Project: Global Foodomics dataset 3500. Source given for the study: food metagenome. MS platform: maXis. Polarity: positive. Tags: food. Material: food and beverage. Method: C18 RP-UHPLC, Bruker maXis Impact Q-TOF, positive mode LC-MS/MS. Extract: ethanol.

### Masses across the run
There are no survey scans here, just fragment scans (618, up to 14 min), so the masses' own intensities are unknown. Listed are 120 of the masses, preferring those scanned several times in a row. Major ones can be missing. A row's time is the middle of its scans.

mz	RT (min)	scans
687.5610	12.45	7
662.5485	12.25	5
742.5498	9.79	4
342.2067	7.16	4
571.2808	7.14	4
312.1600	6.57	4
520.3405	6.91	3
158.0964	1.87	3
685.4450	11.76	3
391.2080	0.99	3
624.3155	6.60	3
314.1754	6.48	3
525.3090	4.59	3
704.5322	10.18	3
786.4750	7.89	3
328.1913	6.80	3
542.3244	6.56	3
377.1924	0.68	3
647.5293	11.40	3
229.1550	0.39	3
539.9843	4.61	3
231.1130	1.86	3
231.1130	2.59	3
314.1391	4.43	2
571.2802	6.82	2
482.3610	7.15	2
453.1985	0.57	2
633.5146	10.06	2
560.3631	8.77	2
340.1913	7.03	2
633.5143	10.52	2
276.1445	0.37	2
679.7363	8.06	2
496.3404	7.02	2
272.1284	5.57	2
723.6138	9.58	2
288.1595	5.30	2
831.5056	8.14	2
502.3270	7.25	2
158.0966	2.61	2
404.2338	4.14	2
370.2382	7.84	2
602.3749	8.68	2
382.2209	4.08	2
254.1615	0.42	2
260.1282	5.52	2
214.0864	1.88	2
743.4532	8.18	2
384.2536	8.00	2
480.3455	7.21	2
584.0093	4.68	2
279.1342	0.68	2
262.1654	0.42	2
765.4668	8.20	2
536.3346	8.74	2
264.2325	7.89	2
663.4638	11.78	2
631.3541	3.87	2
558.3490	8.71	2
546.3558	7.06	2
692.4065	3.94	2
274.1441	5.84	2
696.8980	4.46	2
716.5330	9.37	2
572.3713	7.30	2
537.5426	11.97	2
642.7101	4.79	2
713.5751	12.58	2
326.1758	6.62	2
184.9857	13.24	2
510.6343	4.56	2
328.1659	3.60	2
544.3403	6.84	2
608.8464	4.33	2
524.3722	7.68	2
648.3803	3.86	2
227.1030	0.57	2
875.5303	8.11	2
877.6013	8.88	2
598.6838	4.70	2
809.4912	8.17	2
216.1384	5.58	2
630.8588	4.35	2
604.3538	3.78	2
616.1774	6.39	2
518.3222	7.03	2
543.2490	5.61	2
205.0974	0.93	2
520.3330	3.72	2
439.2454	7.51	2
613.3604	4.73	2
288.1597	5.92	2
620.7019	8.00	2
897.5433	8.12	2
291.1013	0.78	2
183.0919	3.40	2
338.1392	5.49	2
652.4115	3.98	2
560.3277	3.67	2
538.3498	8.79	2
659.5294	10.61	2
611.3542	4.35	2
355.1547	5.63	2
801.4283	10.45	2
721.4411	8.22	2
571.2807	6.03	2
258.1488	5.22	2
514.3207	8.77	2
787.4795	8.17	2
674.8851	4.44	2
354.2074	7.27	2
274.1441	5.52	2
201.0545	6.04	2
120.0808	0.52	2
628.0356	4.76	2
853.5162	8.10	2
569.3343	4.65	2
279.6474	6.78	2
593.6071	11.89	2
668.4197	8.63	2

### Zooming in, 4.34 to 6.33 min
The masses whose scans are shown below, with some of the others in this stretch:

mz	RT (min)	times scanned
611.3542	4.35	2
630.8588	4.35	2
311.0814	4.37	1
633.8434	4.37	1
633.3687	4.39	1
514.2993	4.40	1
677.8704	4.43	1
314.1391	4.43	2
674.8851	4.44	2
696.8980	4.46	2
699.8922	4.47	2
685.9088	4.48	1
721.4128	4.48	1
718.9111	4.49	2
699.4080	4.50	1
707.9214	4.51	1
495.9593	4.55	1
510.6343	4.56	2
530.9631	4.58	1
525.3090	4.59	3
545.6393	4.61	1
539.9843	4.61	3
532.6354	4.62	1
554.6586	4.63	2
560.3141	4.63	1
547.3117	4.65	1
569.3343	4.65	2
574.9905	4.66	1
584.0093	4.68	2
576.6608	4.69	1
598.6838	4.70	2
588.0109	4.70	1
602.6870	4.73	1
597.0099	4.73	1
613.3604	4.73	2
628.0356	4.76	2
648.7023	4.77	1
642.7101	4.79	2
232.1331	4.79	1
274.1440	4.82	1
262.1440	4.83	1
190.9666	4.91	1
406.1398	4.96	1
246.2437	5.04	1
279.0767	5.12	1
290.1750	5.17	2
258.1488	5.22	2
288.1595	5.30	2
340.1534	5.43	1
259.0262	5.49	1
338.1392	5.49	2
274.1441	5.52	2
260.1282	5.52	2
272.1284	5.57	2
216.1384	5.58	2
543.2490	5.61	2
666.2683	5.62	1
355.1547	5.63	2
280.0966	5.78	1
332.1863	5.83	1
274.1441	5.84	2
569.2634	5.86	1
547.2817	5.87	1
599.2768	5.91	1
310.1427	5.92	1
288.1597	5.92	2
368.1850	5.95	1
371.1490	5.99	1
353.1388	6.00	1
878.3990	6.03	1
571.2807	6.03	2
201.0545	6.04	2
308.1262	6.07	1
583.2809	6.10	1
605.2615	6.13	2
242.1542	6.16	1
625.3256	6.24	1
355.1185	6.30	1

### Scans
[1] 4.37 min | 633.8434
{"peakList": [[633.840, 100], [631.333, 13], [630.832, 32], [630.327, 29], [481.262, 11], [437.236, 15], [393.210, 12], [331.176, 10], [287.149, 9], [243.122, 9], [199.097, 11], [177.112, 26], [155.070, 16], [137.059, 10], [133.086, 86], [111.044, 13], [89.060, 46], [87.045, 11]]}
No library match. Formula: undetermined. By mass alone: 155.070 C8H11O3+, 133.086 C6H13O3+, 111.044 C6H7O2+.

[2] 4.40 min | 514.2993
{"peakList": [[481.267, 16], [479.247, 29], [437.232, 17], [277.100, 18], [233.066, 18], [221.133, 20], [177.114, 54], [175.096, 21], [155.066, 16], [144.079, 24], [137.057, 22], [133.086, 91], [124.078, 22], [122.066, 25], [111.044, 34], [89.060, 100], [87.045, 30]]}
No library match. Formula: undetermined. By mass alone: 133.086 C6H13O3+, 111.044 C6H7O2+, 89.060 C4H9O2+, 87.045 C4H7O2+.

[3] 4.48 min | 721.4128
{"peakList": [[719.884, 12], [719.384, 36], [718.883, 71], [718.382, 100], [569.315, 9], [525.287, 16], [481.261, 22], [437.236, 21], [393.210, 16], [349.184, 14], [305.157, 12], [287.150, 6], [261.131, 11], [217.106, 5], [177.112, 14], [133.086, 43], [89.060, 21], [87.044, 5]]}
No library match. Formula: undetermined. By mass alone: 133.086 C6H13O3+, 87.044 C4H7O2+.

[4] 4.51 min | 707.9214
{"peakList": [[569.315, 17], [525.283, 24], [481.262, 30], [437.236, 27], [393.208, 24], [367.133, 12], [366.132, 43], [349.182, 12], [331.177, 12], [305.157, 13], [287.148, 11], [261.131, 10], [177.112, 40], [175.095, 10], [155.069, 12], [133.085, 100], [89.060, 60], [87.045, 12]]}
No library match. Formula: undetermined. By mass alone: 89.060 C4H9O2+, 87.045 C4H7O2+.

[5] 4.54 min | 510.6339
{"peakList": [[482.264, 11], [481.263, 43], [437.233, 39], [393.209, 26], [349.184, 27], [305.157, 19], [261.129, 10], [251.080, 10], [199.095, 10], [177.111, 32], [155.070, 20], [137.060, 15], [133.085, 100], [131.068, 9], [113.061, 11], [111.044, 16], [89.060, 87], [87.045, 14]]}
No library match. Formula: undetermined. By mass alone: 137.060 C8H9O2+, 111.044 C6H7O2+, 89.060 C4H9O2+.

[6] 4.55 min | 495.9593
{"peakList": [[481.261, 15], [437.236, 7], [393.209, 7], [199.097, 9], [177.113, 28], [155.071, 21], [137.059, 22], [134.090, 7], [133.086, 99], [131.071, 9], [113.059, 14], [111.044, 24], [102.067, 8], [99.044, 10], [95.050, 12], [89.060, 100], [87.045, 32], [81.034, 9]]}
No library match. Formula: undetermined. By mass alone: 133.086 C6H13O3+, 131.071 C6H11O3+, 113.059 C6H9O2+, 111.044 C6H7O2+, 99.044 C5H7O2+, 95.050 C6H7O+, 89.060 C4H9O2+.

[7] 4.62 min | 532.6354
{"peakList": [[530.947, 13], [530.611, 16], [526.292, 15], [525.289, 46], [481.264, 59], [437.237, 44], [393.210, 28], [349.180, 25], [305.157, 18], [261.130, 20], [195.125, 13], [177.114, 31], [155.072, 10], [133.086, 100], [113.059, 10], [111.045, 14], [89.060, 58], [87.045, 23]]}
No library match. Formula: undetermined. By mass alone: 133.086 C6H13O3+, 89.060 C4H9O2+.

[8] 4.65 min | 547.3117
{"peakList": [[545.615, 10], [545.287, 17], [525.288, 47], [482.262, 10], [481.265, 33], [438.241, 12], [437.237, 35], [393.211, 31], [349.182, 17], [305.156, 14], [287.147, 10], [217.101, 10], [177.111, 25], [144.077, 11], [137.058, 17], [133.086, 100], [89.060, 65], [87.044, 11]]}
Ion formula probably C27H47O11+. (p = 0.80).
Annotated peaks:
481.265 C22H41O11+ (C5H6 lost)
437.237 C20H37O10+
393.211 C18H33O9+
217.101 C17H13+
177.111 C8H17O4+
133.086 C6H13O3+
89.060 C4H9O2+
87.044 C4H7O2+

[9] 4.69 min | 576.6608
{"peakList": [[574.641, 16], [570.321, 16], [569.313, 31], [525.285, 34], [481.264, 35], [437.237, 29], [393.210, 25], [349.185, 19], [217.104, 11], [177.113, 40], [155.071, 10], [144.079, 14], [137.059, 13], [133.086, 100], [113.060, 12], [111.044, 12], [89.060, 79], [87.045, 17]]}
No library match. Formula: undetermined. By mass alone: 155.071 C8H11O3+, 133.086 C6H13O3+, 113.060 C6H9O2+, 111.044 C6H7O2+.

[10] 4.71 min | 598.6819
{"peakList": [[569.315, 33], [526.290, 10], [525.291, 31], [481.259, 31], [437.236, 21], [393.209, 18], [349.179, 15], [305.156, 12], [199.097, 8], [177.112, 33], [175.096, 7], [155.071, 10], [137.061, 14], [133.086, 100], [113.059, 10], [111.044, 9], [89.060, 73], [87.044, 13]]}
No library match. Formula: undetermined. By mass alone: 155.071 C8H11O3+, 133.086 C6H13O3+, 113.059 C6H9O2+, 111.044 C6H7O2+, 89.060 C4H9O2+, 87.044 C4H7O2+.

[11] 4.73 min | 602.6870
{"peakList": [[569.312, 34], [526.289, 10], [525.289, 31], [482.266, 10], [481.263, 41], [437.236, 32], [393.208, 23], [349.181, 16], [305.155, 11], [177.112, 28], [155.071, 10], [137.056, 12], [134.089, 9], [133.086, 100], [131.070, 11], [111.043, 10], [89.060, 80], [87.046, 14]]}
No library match. Formula: undetermined. By mass alone: 133.086 C6H13O3+, 89.060 C4H9O2+.

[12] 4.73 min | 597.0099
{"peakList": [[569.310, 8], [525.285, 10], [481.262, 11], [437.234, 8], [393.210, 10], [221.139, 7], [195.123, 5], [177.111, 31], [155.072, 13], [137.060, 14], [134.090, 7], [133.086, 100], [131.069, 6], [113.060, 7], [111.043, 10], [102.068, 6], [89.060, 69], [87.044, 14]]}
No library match. Formula: undetermined. By mass alone: 133.086 C6H13O3+, 113.060 C6H9O2+, 89.060 C4H9O2+, 87.044 C4H7O2+.

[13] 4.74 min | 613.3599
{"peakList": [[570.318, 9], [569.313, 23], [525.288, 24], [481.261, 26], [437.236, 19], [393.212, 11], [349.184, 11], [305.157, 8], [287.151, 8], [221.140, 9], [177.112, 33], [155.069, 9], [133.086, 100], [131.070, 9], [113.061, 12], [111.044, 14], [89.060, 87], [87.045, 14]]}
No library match. Formula: undetermined. By mass alone: 133.086 C6H13O3+, 131.070 C6H11O3+, 111.044 C6H7O2+, 89.060 C4H9O2+.

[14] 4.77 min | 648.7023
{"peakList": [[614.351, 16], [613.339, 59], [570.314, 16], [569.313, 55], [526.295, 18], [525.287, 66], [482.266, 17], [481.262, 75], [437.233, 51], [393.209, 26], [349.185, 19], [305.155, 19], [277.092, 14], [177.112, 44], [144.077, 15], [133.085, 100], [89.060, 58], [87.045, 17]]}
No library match. Formula: undetermined. By mass alone: 144.077 C5H10N3O2+, 89.060 C4H9O2+, 87.045 C4H7O2+.

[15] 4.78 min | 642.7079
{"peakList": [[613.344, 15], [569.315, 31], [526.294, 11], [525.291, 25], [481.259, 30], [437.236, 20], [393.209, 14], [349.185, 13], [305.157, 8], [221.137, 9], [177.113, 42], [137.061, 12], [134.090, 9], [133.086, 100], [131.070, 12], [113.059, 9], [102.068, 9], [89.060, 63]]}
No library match. Formula: undetermined. By mass alone: 133.086 C6H13O3+, 131.070 C6H11O3+, 113.059 C6H9O2+, 89.060 C4H9O2+.

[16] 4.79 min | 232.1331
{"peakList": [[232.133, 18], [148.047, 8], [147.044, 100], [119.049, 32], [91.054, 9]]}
Ion formula C14H18NO2+; adduct and structure open. (p = 1.00). Class: Cinnamic acids and derivatives.
Annotated peaks:
232.133 C14H18NO2+ precursor
147.044 C9H7O2+ (C5H11N lost)
119.049 C8H7O+
91.054 C7H7+

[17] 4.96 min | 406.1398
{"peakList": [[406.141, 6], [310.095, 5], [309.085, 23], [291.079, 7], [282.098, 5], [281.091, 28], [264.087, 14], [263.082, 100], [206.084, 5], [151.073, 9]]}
Ion C22H20N3O5+, likely [M+H]+ of C22H19N3O5; structure open. (p = 0.98).
Possible structures for C22H19N3O5 [M+H]+ (probability):
O=C(O)C1CCCN1C(=O)c1cc2c([nH]c3ccccc32)c(-c2ccc(CO)o2)n1 (in silico), p=0.21
something else, p=0.79
Annotated peaks:
406.141 C22H20N3O5+ precursor
281.091 C16H13N2O3+
263.082 C16H11N2O2+

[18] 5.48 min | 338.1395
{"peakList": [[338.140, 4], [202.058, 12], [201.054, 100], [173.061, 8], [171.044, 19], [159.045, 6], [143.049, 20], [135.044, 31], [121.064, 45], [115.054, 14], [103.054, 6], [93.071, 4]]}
Ion formula C20H20NO4+; adduct and structure open. (p = 1.00). Class: Benzodioxoles.
Annotated peaks:
338.140 C20H20NO4+ precursor
201.054 C12H9O3+
171.044 C11H7O2+
159.045 C10H7O2+
143.049 C10H7O+
135.044 C8H7O2+
121.064 C8H9O+
115.054 C9H7+
103.054 C8H7+
93.071 C7H9+

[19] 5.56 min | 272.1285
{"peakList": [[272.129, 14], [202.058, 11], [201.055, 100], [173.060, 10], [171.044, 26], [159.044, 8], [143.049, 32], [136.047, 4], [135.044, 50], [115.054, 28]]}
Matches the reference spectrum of Piperyline. Formula C16H17NO3, ion [M+H]+, structure O=C(C=CC=Cc1ccc2c(c1)OCO2)N1CCCC1.
Annotated peaks:
272.129 C16H18NO3+ precursor
201.055 C12H9O3+ (piece *C(=O)C=CC=Cc1ccc2c(c1)OCO2)
173.060 C11H9O2+ (piece *C=CC=Cc1ccc2c(c1)OCO2)
171.044 C11H7O2+
159.044 C10H7O2+
143.049 C10H7O+
135.044 C8H7O2+
115.054 C9H7+

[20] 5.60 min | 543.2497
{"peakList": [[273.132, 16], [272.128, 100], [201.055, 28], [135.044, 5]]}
Elutes with scan 19, and the two masses fit one molecule, C16H17NO3, as [M+H]+ there and [2M+H]+ here. That would make the ion C32H35N2O6+.
Annotated peaks:
272.128 C16H18NO3+
201.055 C12H9O3+
135.044 C8H7O2+

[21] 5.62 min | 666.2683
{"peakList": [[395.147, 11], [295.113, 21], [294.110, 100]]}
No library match. Tentative formulas, best first: C32H45NO12P+, score 0.15.

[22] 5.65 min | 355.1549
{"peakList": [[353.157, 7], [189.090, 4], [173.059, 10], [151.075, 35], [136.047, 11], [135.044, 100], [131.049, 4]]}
Ion formula C21H23O5+; adduct and structure open. (p = 0.99).
Possible structures (probability):
COc1ccc(CC2COC=C2Cc2ccc3c(c2)OCO3)cc1OC as [M+H]+ (in silico), p=0.15
3,4-dimethoxy-3,4-desmethylenedioxycubebin, COc1ccc(CC2COC(O)C2Cc2ccc3c(c2)OCO3)cc1OC as [M+H-H2O]+, p=0.13
9-Hydroxy-3,4-dimethoxy-3',4'-methylenoxy-9,9'-epoxylignan, COc1ccc(CC2C(Cc3ccc4c(c3)OCO4)COC2O)cc1OC as [M+H-H2O]+, p=0.06
something else, p=0.66
Annotated peaks:
189.090 C12H13O2+
173.059 C11H9O2+
151.075 C9H11O2+
135.044 C8H7O2+
131.049 C9H7O+

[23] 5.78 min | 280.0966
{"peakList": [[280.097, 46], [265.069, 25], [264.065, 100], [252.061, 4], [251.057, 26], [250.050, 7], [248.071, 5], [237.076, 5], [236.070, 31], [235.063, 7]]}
Ion C17H14NO3+, likely [M+H]+ of C17H13NO3; structure open. (p = 0.92).
Possible structures for C17H13NO3 [M+H]+ (probability):
Aristolactam BII, COc1cc2c3c(cc4ccccc4c3c1OC)N=C2O, p=0.22
COc1cc2ccnc3c2c(c1OC)-c1cc(O)ccc1-3, p=0.07
COc1cc2ccnc3c2c(c1OC)-c1c(O)cccc1-3, p=0.04
something else, p=0.67
Annotated peaks:
280.097 C17H14NO3+ precursor
264.065 C16H10NO3+ (CH4 lost)
251.057 C15H9NO3+•
250.050 C15H8NO3+ (C2H6 lost)
248.071 C16H10NO2+ (CH4O lost)
236.070 C15H10NO2+ (C2H4O lost)

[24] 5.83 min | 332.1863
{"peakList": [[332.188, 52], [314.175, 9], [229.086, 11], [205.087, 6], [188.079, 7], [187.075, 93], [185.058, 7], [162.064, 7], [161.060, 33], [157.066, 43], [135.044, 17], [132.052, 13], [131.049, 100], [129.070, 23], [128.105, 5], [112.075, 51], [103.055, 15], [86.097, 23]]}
Ion formula C19H26NO4+; adduct and structure open. (p = 0.99). Class: Benzodioxoles.
Annotated peaks:
332.188 C19H26NO4+ precursor
314.175 C19H24NO3+ (H2O lost)
229.086 C14H13O3+
187.075 C12H11O2+
161.060 C10H9O2+
157.066 C11H9O+
135.044 C8H7O2+
131.049 C9H7O+
129.070 C10H9+
112.075 C6H10NO+
103.055 C8H7+
86.097 C5H12N+

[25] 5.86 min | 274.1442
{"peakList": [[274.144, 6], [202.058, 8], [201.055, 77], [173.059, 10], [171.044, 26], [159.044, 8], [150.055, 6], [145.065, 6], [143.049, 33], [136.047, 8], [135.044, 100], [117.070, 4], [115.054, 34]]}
[M+H]+ of Piperlonguminine (C16H19NO3); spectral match. CC(C)CNC(=O)C=CC=Cc1ccc2c(c1)OCO2. Belongs to Benzodioxoles.
Annotated peaks:
274.144 C16H20NO3+ precursor
201.055 C12H9O3+ (piece *C(=O)C=CC=Cc1ccc2c(c1)OCO2)
173.059 C11H9O2+ (piece *C=CC=Cc1ccc2c(c1)OCO2)
171.044 C11H7O2+
159.044 C10H7O2+
150.055 C8H8NO2+
145.065 C10H9O+
143.049 C10H7O+
135.044 C8H7O2+
117.070 C9H9+
115.054 C9H7+

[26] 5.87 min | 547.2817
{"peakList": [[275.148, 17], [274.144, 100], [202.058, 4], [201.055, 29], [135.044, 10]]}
Appears at about the same time as scan 25, and the two masses fit one molecule, C16H19NO3, as [M+H]+ there and [2M+H]+ here. That would make the ion C32H39N2O6+.
Annotated peaks:
274.144 C16H20NO3+
201.055 C12H9O3+
135.044 C8H7O2+

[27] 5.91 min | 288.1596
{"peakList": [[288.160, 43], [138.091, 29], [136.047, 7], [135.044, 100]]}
Level 2: Piperanine | C17H21NO3 | [M+H]+ | O=C(C=CCCc1ccc2c(c1)OCO2)N1CCCCC1. Class: Organoheterocyclic compounds > Benzodioxoles.
Annotated peaks:
288.160 C17H22NO3+ precursor
138.091 C8H12NO+ (piece *C=CC(=O)N1CCCCC1)
135.044 C8H7O2+ methylenedioxybenzyl or methoxybenzoyl

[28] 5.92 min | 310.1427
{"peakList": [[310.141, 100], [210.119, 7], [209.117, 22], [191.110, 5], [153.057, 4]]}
Elutes with scan 27, and the two masses fit one molecule, C17H21NO3, as [M+H]+ there and [M+Na]+ here. The ion is then C17H21NNaO3+.
Annotated peaks:
310.141 C17H21NNaO3+ precursor
209.117 C12H17O3+
153.057 C11H7N+•

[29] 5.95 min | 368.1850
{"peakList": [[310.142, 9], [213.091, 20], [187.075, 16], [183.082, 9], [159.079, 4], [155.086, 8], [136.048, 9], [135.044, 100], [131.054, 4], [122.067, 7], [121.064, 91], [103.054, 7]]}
Ion formula probably C22H26NO4+. (p = 0.65).
Annotated peaks:
213.091 C14H13O2+
187.075 C12H11O2+
155.086 C12H11+
135.044 C8H7O2+
121.064 C8H9O+
103.054 C8H7+

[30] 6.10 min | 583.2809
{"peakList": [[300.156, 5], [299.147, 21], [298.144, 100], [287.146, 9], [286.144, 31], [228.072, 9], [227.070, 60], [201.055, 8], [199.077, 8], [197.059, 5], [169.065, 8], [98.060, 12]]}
Ion formula C35H39N2O6+; adduct and structure open. (p = 0.94).
Annotated peaks:
298.144 C18H20NO3+
286.144 C17H20NO3+
227.070 C14H11O3+
201.055 C12H9O3+
169.065 C12H9O+
98.060 C5H8NO+

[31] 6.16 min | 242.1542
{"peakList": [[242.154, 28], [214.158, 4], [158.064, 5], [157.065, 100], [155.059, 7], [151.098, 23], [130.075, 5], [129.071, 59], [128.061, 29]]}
Ion formula C16H20NO+; adduct and structure open. (p = 0.96). Class: Piperidines. A better scan would help confirm this.
Annotated peaks:
242.154 C16H20NO+ precursor
157.065 C11H9O+ (C5H11N lost)
151.098 C9H13NO+•
129.071 C10H9+
128.061 C10H8+•

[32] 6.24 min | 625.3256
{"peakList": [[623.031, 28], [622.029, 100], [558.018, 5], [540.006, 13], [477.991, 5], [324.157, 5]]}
Ion formula probably C36H46N2NaO6+. This ion alone may not settle the call. Much of the strong signal is not assigned to this ion.

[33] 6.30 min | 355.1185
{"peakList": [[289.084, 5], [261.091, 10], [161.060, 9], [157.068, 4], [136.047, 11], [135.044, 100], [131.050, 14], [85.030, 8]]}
Likely Hinokinin, O=C1OCC(Cc2ccc3c(c2)OCO3)C1Cc1ccc2c(c1)OCO2 (C20H18O6, [M+H]+). (p = 0.79). Class: Furanoid lignans.
Possible structures for C20H18O6 [M+H]+ (probability):
Hinokinin, O=C1OCC(Cc2ccc3c(c2)OCO3)C1Cc1ccc2c(c1)OCO2, p=0.79
something else, p=0.21
Annotated peaks:
261.091 C18H13O2+ (C2H6O4 lost)
161.060 C10H9O2+
135.044 C8H7O2+ methylenedioxybenzyl or methoxybenzoyl
131.050 C9H7O+

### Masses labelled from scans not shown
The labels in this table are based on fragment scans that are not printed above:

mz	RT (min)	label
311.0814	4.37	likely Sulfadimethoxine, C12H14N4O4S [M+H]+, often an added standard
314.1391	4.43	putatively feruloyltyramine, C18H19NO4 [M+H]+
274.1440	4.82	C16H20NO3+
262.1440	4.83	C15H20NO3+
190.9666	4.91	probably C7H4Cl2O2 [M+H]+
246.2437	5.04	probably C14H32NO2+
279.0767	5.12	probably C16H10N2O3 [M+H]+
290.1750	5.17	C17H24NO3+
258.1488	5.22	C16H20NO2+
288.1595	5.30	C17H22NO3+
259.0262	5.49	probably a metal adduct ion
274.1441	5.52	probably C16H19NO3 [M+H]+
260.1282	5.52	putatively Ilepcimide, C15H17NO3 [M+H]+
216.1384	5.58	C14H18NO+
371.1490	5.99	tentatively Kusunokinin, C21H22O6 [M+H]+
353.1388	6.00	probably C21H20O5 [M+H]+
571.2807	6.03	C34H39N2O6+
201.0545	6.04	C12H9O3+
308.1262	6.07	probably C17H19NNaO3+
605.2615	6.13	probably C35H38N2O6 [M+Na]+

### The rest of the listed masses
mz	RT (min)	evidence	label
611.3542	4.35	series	likely an ethoxylated polymer, in a series 44.026 Da apart in neutral mass
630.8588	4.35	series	likely an ethoxylated polymer, in a series 44.026 Da apart in neutral mass
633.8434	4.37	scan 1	unknown
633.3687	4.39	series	likely an ethoxylated polymer, in a series 44.026 Da apart in neutral mass
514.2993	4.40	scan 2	unknown
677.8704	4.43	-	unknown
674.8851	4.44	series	likely an ethoxylated polymer, in a series 44.026 Da apart in neutral mass
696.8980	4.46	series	likely an ethoxylated polymer, in a series 44.026 Da apart in neutral mass
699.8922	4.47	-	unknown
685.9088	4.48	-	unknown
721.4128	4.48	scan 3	unknown
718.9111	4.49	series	likely an ethoxylated polymer, in a series 44.026 Da apart in neutral mass
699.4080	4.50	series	likely an ethoxylated polymer, in a series 44.026 Da apart in neutral mass
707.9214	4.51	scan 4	unknown
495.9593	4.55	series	likely an ethoxylated polymer, in a series 44.026 Da apart in neutral mass
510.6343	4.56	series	likely an ethoxylated polymer, in a series 44.026 Da apart in neutral mass
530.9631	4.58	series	likely an ethoxylated polymer, in a series 44.026 Da apart in neutral mass
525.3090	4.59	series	likely an ethoxylated polymer, in a series 44.026 Da apart in neutral mass
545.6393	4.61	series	likely an ethoxylated polymer, in a series 44.026 Da apart in neutral mass
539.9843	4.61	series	likely an ethoxylated polymer, in a series 44.026 Da apart in neutral mass
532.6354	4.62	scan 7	unknown
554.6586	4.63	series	likely an ethoxylated polymer, in a series 44.026 Da apart in neutral mass
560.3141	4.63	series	likely an ethoxylated polymer, in a series 44.026 Da apart in neutral mass
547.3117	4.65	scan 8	tentatively C27H47O11+
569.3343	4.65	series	likely an ethoxylated polymer, in a series 44.026 Da apart in neutral mass
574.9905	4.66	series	likely an ethoxylated polymer, in a series 44.026 Da apart in neutral mass
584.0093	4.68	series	likely an ethoxylated polymer, in a series 44.026 Da apart in neutral mass
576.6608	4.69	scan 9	unknown
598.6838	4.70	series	likely an ethoxylated polymer, in a series 44.026 Da apart in neutral mass
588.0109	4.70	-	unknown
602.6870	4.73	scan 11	unknown
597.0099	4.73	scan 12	unknown
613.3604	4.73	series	likely an ethoxylated polymer, in a series 44.026 Da apart in neutral mass
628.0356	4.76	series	likely an ethoxylated polymer, in a series 44.026 Da apart in neutral mass
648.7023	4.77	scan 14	unknown
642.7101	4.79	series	likely an ethoxylated polymer, in a series 44.026 Da apart in neutral mass
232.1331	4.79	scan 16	C14H18NO2+
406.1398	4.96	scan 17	probably C22H19N3O5 [M+H]+
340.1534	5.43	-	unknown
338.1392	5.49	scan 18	C20H20NO4+
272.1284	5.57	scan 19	putatively Piperyline, C16H17NO3 [M+H]+
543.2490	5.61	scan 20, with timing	probably [2M+H]+ of the molecule that gives 272.1284 (putatively Piperyline)
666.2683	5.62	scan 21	unknown
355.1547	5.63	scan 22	C21H23O5+
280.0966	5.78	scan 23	probably C17H13NO3 [M+H]+
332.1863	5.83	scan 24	C19H26NO4+
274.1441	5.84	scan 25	putatively Piperlonguminine, C16H19NO3 [M+H]+
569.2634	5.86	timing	probably [2M+Na]+ of the molecule that gives 274.1441 (putatively Piperlonguminine)
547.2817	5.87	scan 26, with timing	probably [2M+H]+ of the molecule that gives 274.1441 (putatively Piperlonguminine)
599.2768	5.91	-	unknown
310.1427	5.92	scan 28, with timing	probably [M+Na]+ of the molecule that gives 288.1597 (putatively Piperanine)
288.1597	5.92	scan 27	putatively Piperanine, C17H21NO3 [M+H]+
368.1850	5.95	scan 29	tentatively C22H26NO4+
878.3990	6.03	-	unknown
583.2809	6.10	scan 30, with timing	probably [M+H]+ of the molecule that gives 605.2615 (C35H38N2O6)
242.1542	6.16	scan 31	probably C16H20NO+
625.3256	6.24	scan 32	tentatively C36H46N2NaO6+ (the spectrum may be mixed)
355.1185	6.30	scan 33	likely Hinokinin, C20H18O6 [M+H]+

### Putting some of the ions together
- At 5.57 min, 2 masses probably come from one molecule, putatively Piperyline (C16H17NO3): 272.1284 [M+H]+ and 543.2490 [2M+H]+.
- At 5.84 min, 3 masses probably come from one molecule, putatively Piperlonguminine (C16H19NO3): 274.1441 [M+H]+, 547.2817 [2M+H]+ and 569.2634 [2M+Na]+.
- At 5.92 min, 2 masses probably come from one molecule, putatively Piperanine (C17H21NO3): 288.1597 [M+H]+ and 310.1427 [M+Na]+.
- At 6.13 min, 2 masses probably come from one molecule, C35H38N2O6: 605.2615 [M+Na]+ and 583.2809 [M+H]+.